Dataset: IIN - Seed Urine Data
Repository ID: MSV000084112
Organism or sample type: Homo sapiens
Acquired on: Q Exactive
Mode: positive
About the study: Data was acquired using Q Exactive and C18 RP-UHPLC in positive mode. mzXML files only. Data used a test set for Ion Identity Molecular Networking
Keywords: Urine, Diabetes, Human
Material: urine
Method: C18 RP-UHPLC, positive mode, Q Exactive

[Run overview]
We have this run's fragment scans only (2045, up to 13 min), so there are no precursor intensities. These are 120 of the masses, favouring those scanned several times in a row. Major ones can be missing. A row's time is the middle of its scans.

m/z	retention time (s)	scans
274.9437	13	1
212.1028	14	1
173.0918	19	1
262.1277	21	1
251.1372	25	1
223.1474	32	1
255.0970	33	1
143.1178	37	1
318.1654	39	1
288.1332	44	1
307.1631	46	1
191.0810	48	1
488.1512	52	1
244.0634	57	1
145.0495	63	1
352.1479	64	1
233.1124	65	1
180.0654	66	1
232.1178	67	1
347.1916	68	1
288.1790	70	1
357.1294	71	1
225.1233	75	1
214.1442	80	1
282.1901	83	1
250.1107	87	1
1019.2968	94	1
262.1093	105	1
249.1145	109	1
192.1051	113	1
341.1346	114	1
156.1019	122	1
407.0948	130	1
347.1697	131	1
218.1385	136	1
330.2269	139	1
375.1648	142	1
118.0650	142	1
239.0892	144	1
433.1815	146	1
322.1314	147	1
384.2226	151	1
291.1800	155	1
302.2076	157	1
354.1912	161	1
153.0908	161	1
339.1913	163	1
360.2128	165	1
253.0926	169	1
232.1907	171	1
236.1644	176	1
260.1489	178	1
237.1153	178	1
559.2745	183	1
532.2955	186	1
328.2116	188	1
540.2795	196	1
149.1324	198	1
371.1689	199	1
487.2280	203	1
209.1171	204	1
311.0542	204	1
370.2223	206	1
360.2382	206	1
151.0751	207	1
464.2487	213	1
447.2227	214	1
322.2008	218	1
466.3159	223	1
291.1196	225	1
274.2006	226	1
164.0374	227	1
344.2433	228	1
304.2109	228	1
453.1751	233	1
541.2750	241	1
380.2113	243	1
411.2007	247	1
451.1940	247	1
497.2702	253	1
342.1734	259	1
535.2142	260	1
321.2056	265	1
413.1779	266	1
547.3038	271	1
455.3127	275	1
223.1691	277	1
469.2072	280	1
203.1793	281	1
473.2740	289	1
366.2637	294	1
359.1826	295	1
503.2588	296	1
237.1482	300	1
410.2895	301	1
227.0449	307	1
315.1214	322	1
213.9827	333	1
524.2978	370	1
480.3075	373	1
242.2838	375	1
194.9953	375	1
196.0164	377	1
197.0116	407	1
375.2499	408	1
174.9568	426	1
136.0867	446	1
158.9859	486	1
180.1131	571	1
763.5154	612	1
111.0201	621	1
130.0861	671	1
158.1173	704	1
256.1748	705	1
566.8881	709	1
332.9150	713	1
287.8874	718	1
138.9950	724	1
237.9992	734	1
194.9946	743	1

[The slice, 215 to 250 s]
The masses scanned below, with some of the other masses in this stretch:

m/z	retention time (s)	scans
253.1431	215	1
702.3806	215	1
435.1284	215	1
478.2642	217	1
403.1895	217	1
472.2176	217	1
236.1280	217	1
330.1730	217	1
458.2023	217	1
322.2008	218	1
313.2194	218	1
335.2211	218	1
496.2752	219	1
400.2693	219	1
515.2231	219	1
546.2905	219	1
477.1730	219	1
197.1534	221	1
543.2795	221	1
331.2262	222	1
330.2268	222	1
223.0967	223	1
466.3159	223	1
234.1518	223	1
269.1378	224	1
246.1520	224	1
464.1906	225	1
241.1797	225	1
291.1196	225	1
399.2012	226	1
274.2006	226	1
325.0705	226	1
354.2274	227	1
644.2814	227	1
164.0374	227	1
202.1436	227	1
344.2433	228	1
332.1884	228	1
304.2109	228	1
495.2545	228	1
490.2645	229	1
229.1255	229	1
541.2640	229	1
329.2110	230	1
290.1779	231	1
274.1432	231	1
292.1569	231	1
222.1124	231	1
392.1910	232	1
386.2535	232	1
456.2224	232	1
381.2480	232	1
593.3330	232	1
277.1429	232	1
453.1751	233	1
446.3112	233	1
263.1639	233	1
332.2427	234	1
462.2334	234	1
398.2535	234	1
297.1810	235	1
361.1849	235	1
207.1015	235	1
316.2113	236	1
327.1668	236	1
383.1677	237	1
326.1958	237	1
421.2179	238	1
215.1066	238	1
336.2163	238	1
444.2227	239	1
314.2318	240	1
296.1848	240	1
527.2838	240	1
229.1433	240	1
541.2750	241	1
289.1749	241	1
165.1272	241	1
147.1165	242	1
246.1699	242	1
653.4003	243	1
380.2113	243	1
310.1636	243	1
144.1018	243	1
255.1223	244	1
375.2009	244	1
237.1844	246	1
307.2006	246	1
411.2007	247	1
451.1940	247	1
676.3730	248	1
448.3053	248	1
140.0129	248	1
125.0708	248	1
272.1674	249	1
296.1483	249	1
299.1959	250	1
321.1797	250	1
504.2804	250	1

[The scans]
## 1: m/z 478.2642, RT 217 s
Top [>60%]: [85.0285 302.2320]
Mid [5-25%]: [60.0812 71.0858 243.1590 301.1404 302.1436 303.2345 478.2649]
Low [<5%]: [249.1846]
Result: Tentative composition C22H40NO10+. This scan alone may not settle the call.
Annotated peaks: 71.0858: C5H11+ | 85.0285: C4H5O2+ | 243.1590: C13H23O4+ | 249.1846: C16H25O2+ | 302.1436: C10H24NO9+ | 302.2320: C16H32NO4+ | 478.2649: C22H40NO10+ precursor

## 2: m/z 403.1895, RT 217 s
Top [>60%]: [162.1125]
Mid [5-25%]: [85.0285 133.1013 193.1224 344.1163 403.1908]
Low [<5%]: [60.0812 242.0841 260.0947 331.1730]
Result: Formula candidates: C18H31N2O6S+, score 0.17. Mass differences fit C3H9N to 344.1163. Low-mass fragments fit 162.1125 C7H16NO3+, 133.1013 C10H13+, 85.0285 C4H5O2+.

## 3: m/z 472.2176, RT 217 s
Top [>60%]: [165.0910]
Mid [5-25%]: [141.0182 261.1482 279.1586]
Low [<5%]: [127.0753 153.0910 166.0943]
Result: Likely alpha-CEHC glucuronide, Cc1c(C)c2c(c(C)c1OC1OC(C(=O)O)C(O)C(O)C1O)CCC(C)(CCC(=O)O)O2 or a close isomer (C22H30O10, [M+NH4]+).
Candidates for C22H30O10 [M+NH4]+, with the chance of each: 0.36 alpha-CEHC glucuronide, Cc1c(C)c2c(c(C)c1OC1OC(C(=O)O)C(O)C(O)C1O)CCC(C)(CCC(=O)O)O2 | 0.64 something else
Annotated peaks: 141.0182: C6H5O4+ | 165.0910: C10H13O2+ | 261.1482: C16H21O3+ | 279.1586: C16H23O4+

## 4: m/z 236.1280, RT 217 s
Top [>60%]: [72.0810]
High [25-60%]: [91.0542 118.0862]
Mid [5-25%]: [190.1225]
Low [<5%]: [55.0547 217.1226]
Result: C13H17NO3, [M+H]+, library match (level 2). SMILES CC(C)C(NC(=O)Cc1ccccc1)C(=O)O.
Annotated peaks: 55.0547: C4H7+ | 72.0810: C4H10N+ valine immonium | 91.0542: C7H7+ benzyl/tropylium | 118.0862: C5H12NO2+ (*NC(C(=O)O)C(C)C) | 190.1225: C12H16NO+ (CH2O2 lost)

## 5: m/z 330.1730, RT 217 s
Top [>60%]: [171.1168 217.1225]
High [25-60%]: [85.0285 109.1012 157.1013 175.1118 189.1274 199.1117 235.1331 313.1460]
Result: Tentative composition C16H28NO4S+.
Annotated peaks: 85.0285: C4H5O2+ | 109.1012: C8H13+ | 157.1013: C12H13+ | 171.1168: C13H15+ | 175.1118: C12H15O+ | 189.1274: C13H17O+ | 199.1117: C14H15O+ | 217.1225: C14H17O2+ | 235.1331: C14H19O3+ | 313.1460: C16H25O4S+ (NH3 lost)

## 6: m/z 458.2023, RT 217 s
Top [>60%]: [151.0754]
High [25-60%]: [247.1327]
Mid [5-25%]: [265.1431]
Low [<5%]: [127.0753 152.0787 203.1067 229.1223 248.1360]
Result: Ion C21H32NO10+, likely [M+NH4]+ of C21H28O10; structure open. Likely class: Organooxygen compounds.
Candidates for C21H28O10 [M+NH4]+, with the chance of each: 0.45 gamma-CEHC glucuronide, Cc1c(OC2OC(C(=O)O)C(O)C(O)C2O)cc2c(c1C)OC(C)(CCC(=O)O)CC2 | 0.55 something else
Annotated peaks: 151.0754: C9H11O2+ | 247.1327: C15H19O3+ | 265.1431: C15H21O4+

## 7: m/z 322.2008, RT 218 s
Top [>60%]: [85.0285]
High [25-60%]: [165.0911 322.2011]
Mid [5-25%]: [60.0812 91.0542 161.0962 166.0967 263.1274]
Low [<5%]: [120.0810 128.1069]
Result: Ion formula C18H28NO4+; adduct and structure open.
Annotated peaks: 60.0812: C3H10N+ | 85.0285: C4H5O2+ | 91.0542: C7H7+ | 120.0810: C8H10N+ | 128.1069: C7H14NO+ | 161.0962: C11H13O+ | 165.0911: C10H13O2+ | 263.1274: C15H19O4+ (C3H9N lost) | 322.2011: C18H28NO4+ precursor

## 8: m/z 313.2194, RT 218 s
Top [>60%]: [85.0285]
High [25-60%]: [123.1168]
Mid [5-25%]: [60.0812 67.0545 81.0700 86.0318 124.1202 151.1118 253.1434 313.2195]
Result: Tentatively the lipid CAR 10:2 (C17H29NO4, [M+H]+). What was isolated is the M+1 isotope of that ion.

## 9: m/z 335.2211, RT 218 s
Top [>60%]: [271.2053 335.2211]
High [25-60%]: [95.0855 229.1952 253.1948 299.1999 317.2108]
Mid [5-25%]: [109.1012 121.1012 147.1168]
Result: Ion formula C20H31O4+; adduct and structure open.
Annotated peaks: 95.0855: C7H11+ | 109.1012: C8H13+ | 121.1012: C9H13+ | 147.1168: C11H15+ | 229.1952: C17H25+ | 253.1948: C19H25+ | 271.2053: C19H27O+ (CH2O2 + H2O lost) | 299.1999: C20H27O2+ (2 H2O lost) | 317.2108: C20H29O3+ (H2O lost) | 335.2211: C20H31O4+ precursor

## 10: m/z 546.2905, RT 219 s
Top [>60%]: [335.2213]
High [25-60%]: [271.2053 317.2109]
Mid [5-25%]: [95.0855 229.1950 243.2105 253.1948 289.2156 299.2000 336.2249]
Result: Ion C26H44NO11+, likely [M+NH4]+ of C26H40O11; structure open.
Annotated peaks: 95.0855: C7H11+ | 229.1950: C17H25+ | 243.2105: C18H27+ | 253.1948: C19H25+ | 271.2053: C19H27O+ | 289.2156: C19H29O2+ | 299.2000: C20H27O2+ | 317.2109: C20H29O3+ | 335.2213: C20H31O4+

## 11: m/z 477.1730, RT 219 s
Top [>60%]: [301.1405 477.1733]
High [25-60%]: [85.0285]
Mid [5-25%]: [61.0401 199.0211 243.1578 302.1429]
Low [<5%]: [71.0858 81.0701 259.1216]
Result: Appears at about the same time as scan 3, and together they fit one molecule, C22H30O10, as [M+NH4]+ there and [M+Na]+ here. The ion is then C22H30NaO10+.
Annotated peaks: 71.0858: C5H11+ | 81.0701: C6H9+ | 85.0285: C4H5O2+ | 199.0211: C6H8NaO6+ | 301.1405: C16H22NaO4+ | 477.1733: C22H30NaO10+ precursor

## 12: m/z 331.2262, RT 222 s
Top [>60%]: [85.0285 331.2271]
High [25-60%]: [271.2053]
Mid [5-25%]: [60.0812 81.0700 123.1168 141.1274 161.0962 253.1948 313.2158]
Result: Ion formula C21H31O3+; adduct and structure open.
Annotated peaks: 81.0700: C6H9+ | 85.0285: C4H5O2+ | 123.1168: C9H15+ | 141.1274: C9H17O+ | 161.0962: C11H13O+ | 253.1948: C19H25+ (C2H6O3 lost) | 271.2053: C19H27O+ (C2H4O2 lost) | 313.2158: C21H29O2+ (H2O lost) | 331.2271: C21H31O3+ precursor

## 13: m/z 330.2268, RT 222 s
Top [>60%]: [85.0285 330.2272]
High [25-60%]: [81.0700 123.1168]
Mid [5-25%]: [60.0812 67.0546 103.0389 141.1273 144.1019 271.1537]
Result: Fragments are those of a acylcarnitine. Mass fits CAR 10:1;O, C17H31NO5, as [M+H]+. Only the carbons, unsaturation and extra oxygens of the chain are known.
Annotated peaks: 60.0812: C3H10N+ | 67.0546: C5H7+ | 81.0700: C6H9+ | 85.0285: C4H5O2+ | 103.0389: C4H7O3+ | 123.1168: C9H15+ | 141.1273: C9H17O+ | 144.1019: C7H14NO2+ | 271.1537: C14H23O5+ (C3H9N lost) | 330.2272: C17H32NO5+ precursor

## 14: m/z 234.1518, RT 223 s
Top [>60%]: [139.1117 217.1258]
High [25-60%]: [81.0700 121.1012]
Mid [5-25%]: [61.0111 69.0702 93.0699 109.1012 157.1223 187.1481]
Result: Ion C11H24NO2S+, likely [M+NH4]+ of C11H20O2S; structure open.
Annotated peaks: 61.0111: C2H5S+ | 69.0702: C5H9+ | 81.0700: C6H9+ | 93.0699: C7H9+ | 109.1012: C8H13+ | 121.1012: C9H13+ | 139.1117: C9H15O+ | 157.1223: C9H17O2+ (C2H7NS lost) | 217.1258: C11H21O2S+ (NH3 lost)

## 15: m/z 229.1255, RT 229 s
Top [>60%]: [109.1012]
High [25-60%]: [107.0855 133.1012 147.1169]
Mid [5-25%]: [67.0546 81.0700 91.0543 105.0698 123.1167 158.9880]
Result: Ion formula C12H21O2S+; adduct and structure open.
Annotated peaks: 67.0546: C5H7+ | 81.0700: C6H9+ | 91.0543: C7H7+ | 105.0698: C8H9+ | 107.0855: C8H11+ | 109.1012: C8H13+ | 123.1167: C9H15+ | 133.1012: C10H13+ | 147.1169: C11H15+

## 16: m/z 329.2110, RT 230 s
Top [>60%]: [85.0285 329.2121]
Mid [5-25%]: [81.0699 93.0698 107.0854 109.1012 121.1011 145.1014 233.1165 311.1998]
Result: Ion formula C21H29O3+; adduct and structure open.
Annotated peaks: 81.0699: C6H9+ | 85.0285: C4H5O2+ | 93.0698: C7H9+ | 107.0854: C8H11+ | 109.1012: C8H13+ | 121.1011: C9H13+ | 145.1014: C11H13+ | 233.1165: C14H17O3+ (C7H12 lost) | 311.1998: C21H27O2+ (H2O lost) | 329.2121: C21H29O3+ precursor

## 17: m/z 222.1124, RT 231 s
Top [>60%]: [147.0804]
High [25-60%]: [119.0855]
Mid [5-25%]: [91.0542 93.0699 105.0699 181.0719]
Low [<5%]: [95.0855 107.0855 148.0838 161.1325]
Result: Ion formula C12H16NO3+; adduct and structure open. Likely class: Carboxylic acids and derivatives.
Annotated peaks: 91.0542: C7H7+ | 93.0699: C7H9+ | 95.0855: C7H11+ | 105.0699: C8H9+ | 107.0855: C8H11+ | 119.0855: C9H11+ | 147.0804: C10H11O+ (C2H5NO2 lost)

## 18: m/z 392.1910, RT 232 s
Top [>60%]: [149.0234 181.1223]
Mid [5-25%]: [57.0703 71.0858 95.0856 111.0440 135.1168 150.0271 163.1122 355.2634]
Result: Ion C17H30NO9+, likely [M+NH4]+ of C17H26O9; structure open.
Annotated peaks: 57.0703: C4H9+ | 71.0858: C5H11+ | 95.0856: C7H11+ | 111.0440: C6H7O2+ | 135.1168: C10H15+ | 149.0234: C8H5O3+ | 163.1122: C11H15O+ | 181.1223: C11H17O2+

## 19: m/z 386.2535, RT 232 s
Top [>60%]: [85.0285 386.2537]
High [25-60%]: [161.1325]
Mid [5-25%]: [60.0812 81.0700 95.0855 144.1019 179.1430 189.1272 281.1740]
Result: Lipid: CAR 13:2;O2 (C20H35NO6, [M+H]+). Only the carbons, unsaturation and extra oxygens of the chain are known.
Annotated peaks: 60.0812: C3H10N+ | 81.0700: C6H9+ | 85.0285: C4H5O2+ | 95.0855: C7H11+ | 144.1019: C7H14NO2+ | 161.1325: C12H17+ | 179.1430: C12H19O+ | 189.1272: C13H17O+ | 281.1740: C16H25O4+ | 386.2537: C20H36NO6+ precursor

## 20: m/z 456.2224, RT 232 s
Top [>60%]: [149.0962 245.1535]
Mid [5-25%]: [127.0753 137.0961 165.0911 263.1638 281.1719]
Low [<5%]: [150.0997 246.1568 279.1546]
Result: Ion C22H34NO9+, likely [M+NH4]+ of C22H30O9; structure open.
Annotated peaks: 127.0753: C7H11O2+ | 137.0961: C9H13O+ | 149.0962: C10H13O+ | 165.0911: C10H13O2+ | 245.1535: C16H21O2+ | 263.1638: C16H23O3+

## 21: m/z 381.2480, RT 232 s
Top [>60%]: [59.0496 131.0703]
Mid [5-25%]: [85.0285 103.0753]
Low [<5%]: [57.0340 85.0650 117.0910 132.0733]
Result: Ion C18H37O8+, likely [M+H]+ of C18H36O8; structure open.
Candidates for C18H36O8 [M+H]+, with the chance of each: 0.18 CC(O)COC(C)COC(C)COC(C)COC(C)COC(C)C(=O)O (in silico) | 0.05 CC(O)COC(C)COC(C)COC(C)C(=O)OC(C)COC(C)CO | 0.03 CC(O)COC(C)COC(C)COC(C)COC(C)COCCC(=O)O | 0.74 something else
Annotated peaks: 59.0496: C3H7O+ | 85.0285: C4H5O2+ | 103.0753: C5H11O2+ | 117.0910: C6H13O2+ | 131.0703: C6H11O3+

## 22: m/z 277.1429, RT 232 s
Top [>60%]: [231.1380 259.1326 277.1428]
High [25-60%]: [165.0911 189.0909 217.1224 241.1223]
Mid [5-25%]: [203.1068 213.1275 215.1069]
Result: Ion formula C16H21O4+; adduct and structure open.
Annotated peaks: 165.0911: C10H13O2+ | 189.0909: C12H13O2+ (C4H8O2 lost) | 203.1068: C13H15O2+ (C3H6O2 lost) | 213.1275: C15H17O+ (CH2O2 + H2O lost) | 215.1069: C14H15O2+ (C2H6O2 lost) | 217.1224: C14H17O2+ (C2H4O2 lost) | 231.1380: C15H19O2+ (CH2O2 lost) | 241.1223: C16H17O2+ (2 H2O lost) | 259.1326: C16H19O3+ (H2O lost) | 277.1428: C16H21O4+ precursor

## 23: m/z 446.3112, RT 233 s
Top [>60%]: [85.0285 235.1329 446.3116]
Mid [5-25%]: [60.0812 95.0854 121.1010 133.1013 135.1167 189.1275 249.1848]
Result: Low-mass fragments fit 135.1167 C10H15+, 133.1013 C10H13+, 121.1010 C9H13+, 95.0854 C7H11+, 85.0285 C4H5O2+, 60.0812 C3H10N+. Often a marker: 85.0285 (the acylcarnitine marker); isomers are possible.

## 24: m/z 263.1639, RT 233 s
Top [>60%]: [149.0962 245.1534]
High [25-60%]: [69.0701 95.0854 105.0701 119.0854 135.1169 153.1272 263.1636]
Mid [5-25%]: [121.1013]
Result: Ion formula C16H23O3+; adduct and structure open.
Annotated peaks: 69.0701: C5H9+ | 95.0854: C7H11+ | 105.0701: C8H9+ | 119.0854: C9H11+ | 121.1013: C9H13+ | 135.1169: C10H15+ | 149.0962: C10H13O+ | 153.1272: C10H17O+ | 245.1534: C16H21O2+ (H2O lost) | 263.1636: C16H23O3+ precursor

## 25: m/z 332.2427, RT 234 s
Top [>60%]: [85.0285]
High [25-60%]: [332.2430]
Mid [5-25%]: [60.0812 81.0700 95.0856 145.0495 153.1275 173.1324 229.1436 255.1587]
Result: [M+H]+ of CAR 10:0;O, C17H33NO5 (rule-based lipid annotation). The places of the oxygens and of any double bond are not determined.
Annotated peaks: 60.0812: C3H10N+ | 81.0700: C6H9+ | 85.0285: C4H5O2+ | 95.0856: C7H11+ | 145.0495: C6H9O4+ | 153.1275: C10H17O+ | 173.1324: C13H17+ | 229.1436: C12H21O4+ | 255.1587: C14H23O4+ | 332.2430: C17H34NO5+ precursor

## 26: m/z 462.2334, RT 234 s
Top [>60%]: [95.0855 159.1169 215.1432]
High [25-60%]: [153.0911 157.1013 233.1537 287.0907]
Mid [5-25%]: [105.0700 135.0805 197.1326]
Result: Ion C21H36NO10+, likely [M+NH4]+ of C21H32O10; structure open.
Annotated peaks: 95.0855: C7H11+ | 105.0700: C8H9+ | 135.0805: C9H11O+ | 153.0911: C9H13O2+ | 157.1013: C12H13+ | 159.1169: C12H15+ | 197.1326: C15H17+ | 215.1432: C15H19O+ | 233.1537: C15H21O2+

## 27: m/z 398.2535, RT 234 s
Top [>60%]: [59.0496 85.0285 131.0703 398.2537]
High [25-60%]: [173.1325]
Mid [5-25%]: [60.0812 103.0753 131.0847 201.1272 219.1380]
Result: [M+H]+ of CAR 14:3;O2, C21H35NO6 (rule-based lipid annotation).
Annotated peaks: 59.0496: C3H7O+ | 60.0812: C3H10N+ | 85.0285: C4H5O2+ | 103.0753: C5H11O2+ | 131.0703: C6H11O3+ | 131.0847: C10H11+ | 173.1325: C13H17+ | 201.1272: C14H17O+ | 219.1380: C14H19O2+ | 398.2537: C21H36NO6+ precursor

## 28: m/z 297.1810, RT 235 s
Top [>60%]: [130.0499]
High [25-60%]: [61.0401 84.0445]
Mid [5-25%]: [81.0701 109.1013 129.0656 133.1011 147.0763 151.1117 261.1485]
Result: Ion C15H25N2O4+, likely [M+H]+ of C15H24N2O4; structure open.
Annotated peaks: 81.0701: C6H9+ | 84.0445: C4H6NO+ | 109.1013: C8H13+ | 129.0656: C5H9N2O2+ | 130.0499: C5H8NO3+ | 133.1011: C10H13+ | 147.0763: C5H11N2O3+ | 151.1117: C10H15O+

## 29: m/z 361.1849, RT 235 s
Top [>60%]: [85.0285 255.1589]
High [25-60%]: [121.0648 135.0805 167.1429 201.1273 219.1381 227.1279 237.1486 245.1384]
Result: Ion formula C17H29O8+; adduct and structure open.
Annotated peaks: 85.0285: C4H5O2+ | 121.0648: C8H9O+ | 135.0805: C9H11O+ | 167.1429: C11H19O+ | 201.1273: C14H17O+ | 219.1381: C14H19O2+ | 227.1279: C12H19O4+ | 237.1486: C14H21O3+ | 245.1384: C12H21O5+ | 255.1589: C14H23O4+

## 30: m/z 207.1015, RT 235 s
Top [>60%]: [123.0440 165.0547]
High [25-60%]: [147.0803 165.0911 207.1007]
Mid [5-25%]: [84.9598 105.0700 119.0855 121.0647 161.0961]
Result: Ion C12H15O3+, likely [M+H]+ of C12H14O3; structure open.
Annotated peaks: 105.0700: C8H9+ | 119.0855: C9H11+ (C3H4O3 lost) | 121.0647: C8H9O+ (C4H6O2 lost) | 123.0440: C7H7O2+ (C5H8O lost) | 147.0803: C10H11O+ (C2H4O2 lost) | 161.0961: C11H13O+ (CH2O2 lost) | 165.0547: C9H9O3+ (C3H6 lost) | 165.0911: C10H13O2+ (C2H2O lost) | 207.1007: C12H15O3+ precursor

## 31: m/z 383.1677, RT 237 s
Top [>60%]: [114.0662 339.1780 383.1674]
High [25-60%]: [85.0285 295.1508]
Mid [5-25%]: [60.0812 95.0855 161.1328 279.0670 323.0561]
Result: Ion C17H28NaO8+, likely [M+Na]+ of C17H28O8; structure open. Another ion of the same compound would help confirm this.
Annotated peaks: 85.0285: C4H5O2+ | 95.0855: C7H11+ | 161.1328: C12H17+ | 295.1508: C14H24NaO5+ (C3H4O3 lost) | 339.1780: C16H28NaO6+ (CO2 lost) | 383.1674: C17H28NaO8+ precursor

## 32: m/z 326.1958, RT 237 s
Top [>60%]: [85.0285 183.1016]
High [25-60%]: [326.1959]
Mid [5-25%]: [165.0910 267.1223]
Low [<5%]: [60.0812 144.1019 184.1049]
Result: acylcarnitine; CAR 10:3;O; C17H27NO5; [M+H]+.
Annotated peaks: 60.0812: C3H10N+ | 85.0285: C4H5O2+ | 165.0910: C10H13O2+ | 183.1016: C10H15O3+ | 267.1223: C14H19O5+ (C3H9N lost) | 326.1959: C17H28NO5+ precursor

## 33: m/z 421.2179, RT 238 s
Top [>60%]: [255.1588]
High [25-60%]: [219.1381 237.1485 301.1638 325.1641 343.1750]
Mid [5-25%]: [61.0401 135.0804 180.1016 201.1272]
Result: Formula candidates: C18H33N2O9+, score 0.68. Assuming C18H33N2O9+: peaks explained: 343.1750 C17H27O7+, 325.1641 C17H25O6+, 301.1638 C15H25O6+, 255.1588 C14H23O4+, 237.1485 C14H21O3+, 219.1381 C14H19O2+, 201.1272 C14H17O+, 180.1016 C10H14NO2+, 135.0804 C9H11O+.

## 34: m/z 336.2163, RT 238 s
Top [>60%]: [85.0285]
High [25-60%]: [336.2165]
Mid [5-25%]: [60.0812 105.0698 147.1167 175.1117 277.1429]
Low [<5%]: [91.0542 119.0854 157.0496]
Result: Ion formula C19H30NO4+; adduct and structure open.
Annotated peaks: 60.0812: C3H10N+ | 85.0285: C4H5O2+ | 91.0542: C7H7+ | 105.0698: C8H9+ | 119.0854: C9H11+ | 147.1167: C11H15+ | 157.0496: C7H9O4+ | 175.1117: C12H15O+ | 277.1429: C16H21O4+ (C3H9N lost) | 336.2165: C19H30NO4+ precursor

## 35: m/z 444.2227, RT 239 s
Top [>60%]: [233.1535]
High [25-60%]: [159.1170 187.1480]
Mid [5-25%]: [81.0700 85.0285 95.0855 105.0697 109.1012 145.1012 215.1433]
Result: Ion C21H34NO9+, likely [M+NH4]+ of C21H30O9; structure open.
Annotated peaks: 81.0700: C6H9+ | 85.0285: C4H5O2+ | 95.0855: C7H11+ | 105.0697: C8H9+ | 109.1012: C8H13+ | 145.1012: C11H13+ | 159.1170: C12H15+ | 187.1480: C14H19+ | 215.1433: C15H19O+ | 233.1535: C15H21O2+

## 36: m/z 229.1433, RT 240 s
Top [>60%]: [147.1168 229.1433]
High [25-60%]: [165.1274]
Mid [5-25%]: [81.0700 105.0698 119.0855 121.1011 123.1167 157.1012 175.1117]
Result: [M+H]+ of FA 12:2;O2, C12H20O4; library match, given at the level the spectrum supports.
Annotated peaks: 81.0700: C6H9+ | 105.0698: C8H9+ | 119.0855: C9H11+ | 121.1011: C9H13+ | 123.1167: C9H15+ | 147.1168: C11H15+ | 157.1012: C12H13+ | 165.1274: C11H17O+ (CH2O2 + H2O lost) | 175.1117: C12H15O+ (3 H2O lost) | 229.1433: C12H21O4+ precursor

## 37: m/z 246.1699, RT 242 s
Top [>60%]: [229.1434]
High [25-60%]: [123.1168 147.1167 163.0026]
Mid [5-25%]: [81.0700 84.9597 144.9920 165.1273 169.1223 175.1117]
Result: Elutes with scan 36, and the two masses fit one molecule, C12H20O4, as [M+H]+ there and [M+NH4]+ here. Tentatively the lipid FA 12:2;O2 (C12H20O4, [M+NH4]+).
Annotated peaks: 81.0700: C6H9+ | 123.1168: C9H15+ | 147.1167: C11H15+ | 165.1273: C11H17O+ | 169.1223: C10H17O2+ (C2H7NO2 lost) | 175.1117: C12H15O+ | 229.1434: C12H21O4+ (NH3 lost)

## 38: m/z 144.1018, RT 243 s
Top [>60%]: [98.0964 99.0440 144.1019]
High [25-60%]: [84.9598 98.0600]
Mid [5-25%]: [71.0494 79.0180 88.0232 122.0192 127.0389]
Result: Ion formula C7H14NO2+; adduct and structure open.
Annotated peaks: 71.0494: C4H7O+ (C3H7NO lost) | 79.0180: C5H3O+ | 98.0600: C5H8NO+ (C2H6O lost) | 98.0964: C6H12N+ (CH2O2 lost) | 99.0440: C5H7O2+ (C2H7N lost) | 144.1019: C7H14NO2+ precursor

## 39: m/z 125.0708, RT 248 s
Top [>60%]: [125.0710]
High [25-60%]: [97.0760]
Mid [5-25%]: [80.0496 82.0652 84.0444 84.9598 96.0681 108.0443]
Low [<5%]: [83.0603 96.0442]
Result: Ion C6H9N2O+, likely [M+H]+ of C6H8N2O; structure open.
Annotated peaks: 80.0496: C5H6N+ (CH3NO lost) | 82.0652: C5H8N+ (HNCO lost) | 83.0603: C4H7N2+ (C2H2O lost) | 84.0444: C4H6NO+ (C2H3N lost) | 96.0442: C5H6NO+ (CH3N lost) | 97.0760: C5H9N2+ (CO lost) | 108.0443: C6H6NO+ (NH3 lost) | 125.0710: C6H9N2O+ precursor

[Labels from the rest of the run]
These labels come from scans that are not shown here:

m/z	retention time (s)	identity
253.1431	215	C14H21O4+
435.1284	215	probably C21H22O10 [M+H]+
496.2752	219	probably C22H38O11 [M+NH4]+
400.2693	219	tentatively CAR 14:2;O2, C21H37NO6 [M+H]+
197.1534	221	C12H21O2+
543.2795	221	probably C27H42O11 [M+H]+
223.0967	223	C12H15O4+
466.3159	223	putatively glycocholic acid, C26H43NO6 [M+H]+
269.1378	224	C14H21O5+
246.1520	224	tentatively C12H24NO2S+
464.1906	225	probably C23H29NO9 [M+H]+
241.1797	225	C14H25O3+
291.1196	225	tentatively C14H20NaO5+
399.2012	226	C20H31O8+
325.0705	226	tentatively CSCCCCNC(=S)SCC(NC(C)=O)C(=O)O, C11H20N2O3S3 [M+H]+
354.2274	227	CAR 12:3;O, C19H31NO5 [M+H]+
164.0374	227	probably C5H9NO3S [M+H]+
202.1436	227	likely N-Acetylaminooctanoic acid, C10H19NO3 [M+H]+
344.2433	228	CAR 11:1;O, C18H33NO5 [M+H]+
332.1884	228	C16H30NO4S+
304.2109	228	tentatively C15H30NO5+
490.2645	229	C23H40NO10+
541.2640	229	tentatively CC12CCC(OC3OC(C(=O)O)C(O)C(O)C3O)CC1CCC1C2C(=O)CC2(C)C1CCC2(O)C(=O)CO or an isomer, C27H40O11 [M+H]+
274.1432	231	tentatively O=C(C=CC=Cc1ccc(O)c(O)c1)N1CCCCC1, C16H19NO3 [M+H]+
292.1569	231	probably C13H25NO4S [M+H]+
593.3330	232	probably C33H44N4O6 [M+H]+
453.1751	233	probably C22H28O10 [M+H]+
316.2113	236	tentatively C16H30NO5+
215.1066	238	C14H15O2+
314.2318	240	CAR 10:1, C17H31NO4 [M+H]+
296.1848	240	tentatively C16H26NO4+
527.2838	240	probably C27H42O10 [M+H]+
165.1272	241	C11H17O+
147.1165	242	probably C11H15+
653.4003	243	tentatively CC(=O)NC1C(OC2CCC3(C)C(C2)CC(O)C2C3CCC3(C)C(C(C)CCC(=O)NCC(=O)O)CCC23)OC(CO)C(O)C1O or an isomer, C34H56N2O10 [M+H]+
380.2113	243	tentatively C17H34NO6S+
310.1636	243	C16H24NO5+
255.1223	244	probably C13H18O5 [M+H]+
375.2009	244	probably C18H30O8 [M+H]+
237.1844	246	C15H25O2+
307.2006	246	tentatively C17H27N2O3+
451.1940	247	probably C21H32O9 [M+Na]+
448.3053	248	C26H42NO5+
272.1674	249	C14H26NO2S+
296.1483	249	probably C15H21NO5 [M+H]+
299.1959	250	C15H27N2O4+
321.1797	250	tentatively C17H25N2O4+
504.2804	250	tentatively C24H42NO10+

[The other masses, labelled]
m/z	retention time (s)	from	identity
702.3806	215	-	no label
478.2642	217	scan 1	tentatively C22H40NO10+
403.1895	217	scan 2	no label
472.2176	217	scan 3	likely alpha-CEHC glucuronide or an isomer, C22H30O10 [M+NH4]+
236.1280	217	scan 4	putatively CC(C)C(NC(=O)Cc1ccccc1)C(=O)O, C13H17NO3 [M+H]+
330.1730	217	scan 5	tentatively C16H28NO4S+
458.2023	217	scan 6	probably C21H28O10 [M+NH4]+
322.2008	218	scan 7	C18H28NO4+
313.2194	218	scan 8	perhaps an isotope peak of C17H30NO4+
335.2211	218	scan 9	C20H31O4+
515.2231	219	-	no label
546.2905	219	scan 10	probably C26H40O11 [M+NH4]+
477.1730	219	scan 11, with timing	probably [M+Na]+ of the molecule that gives 472.2176 (likely alpha-CEHC glucuronide or an isomer)
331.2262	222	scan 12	C21H31O3+
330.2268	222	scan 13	CAR 10:1;O, C17H31NO5 [M+H]+
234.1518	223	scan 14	probably C11H20O2S [M+NH4]+
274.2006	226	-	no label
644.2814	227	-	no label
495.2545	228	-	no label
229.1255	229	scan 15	C12H21O2S+
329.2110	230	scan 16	C21H29O3+
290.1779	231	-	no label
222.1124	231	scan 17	C12H16NO3+
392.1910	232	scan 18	probably C17H26O9 [M+NH4]+
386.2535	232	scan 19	CAR 13:2;O2, C20H35NO6 [M+H]+
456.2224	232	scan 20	probably C22H30O9 [M+NH4]+
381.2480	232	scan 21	probably C18H36O8 [M+H]+
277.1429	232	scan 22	C16H21O4+
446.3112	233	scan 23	no label
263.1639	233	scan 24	C16H23O3+
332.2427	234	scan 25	CAR 10:0;O, C17H33NO5 [M+H]+
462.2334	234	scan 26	probably C21H32O10 [M+NH4]+
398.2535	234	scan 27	CAR 14:3;O2, C21H35NO6 [M+H]+
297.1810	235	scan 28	probably C15H24N2O4 [M+H]+
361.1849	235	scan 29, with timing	probably [M+H]+ of the molecule that gives 383.1677 (C17H28O8)
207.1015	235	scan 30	probably C12H14O3 [M+H]+
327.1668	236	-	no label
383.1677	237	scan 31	probably C17H28O8 [M+Na]+
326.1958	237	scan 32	CAR 10:3;O, C17H27NO5 [M+H]+
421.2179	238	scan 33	no label
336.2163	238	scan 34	C19H30NO4+
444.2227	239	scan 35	probably C21H30O9 [M+NH4]+
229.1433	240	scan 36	putatively FA 12:2;O2, C12H20O4 [M+H]+
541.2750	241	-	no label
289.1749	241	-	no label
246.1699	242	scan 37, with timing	probably [M+NH4]+ of the molecule that gives 229.1433 (putatively FA 12:2;O2)
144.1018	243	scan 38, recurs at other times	C7H14NO2+ (perhaps background, or a peak's tail)
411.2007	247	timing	probably [M+H-H2O]+ of the molecule that gives 451.1940 (C21H32O9)
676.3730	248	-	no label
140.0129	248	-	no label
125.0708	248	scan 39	probably C6H8N2O [M+H]+

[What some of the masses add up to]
- At 217 s, 2 masses probably come from one molecule, likely alpha-CEHC glucuronide or an isomer (C22H30O10): 472.2176 [M+NH4]+ and 477.1730 [M+Na]+.
- At 237 s, 2 masses probably come from one molecule, C17H28O8: 383.1677 [M+Na]+ and 361.1849 [M+H]+.
- At 240 s, 2 masses probably come from one molecule, putatively FA 12:2;O2 (C12H20O4): 229.1433 [M+H]+ and 246.1699 [M+NH4]+.
- At 247 s, 2 masses probably come from one molecule, C21H32O9: 451.1940 [M+Na]+ and 411.2007 [M+H-H2O]+.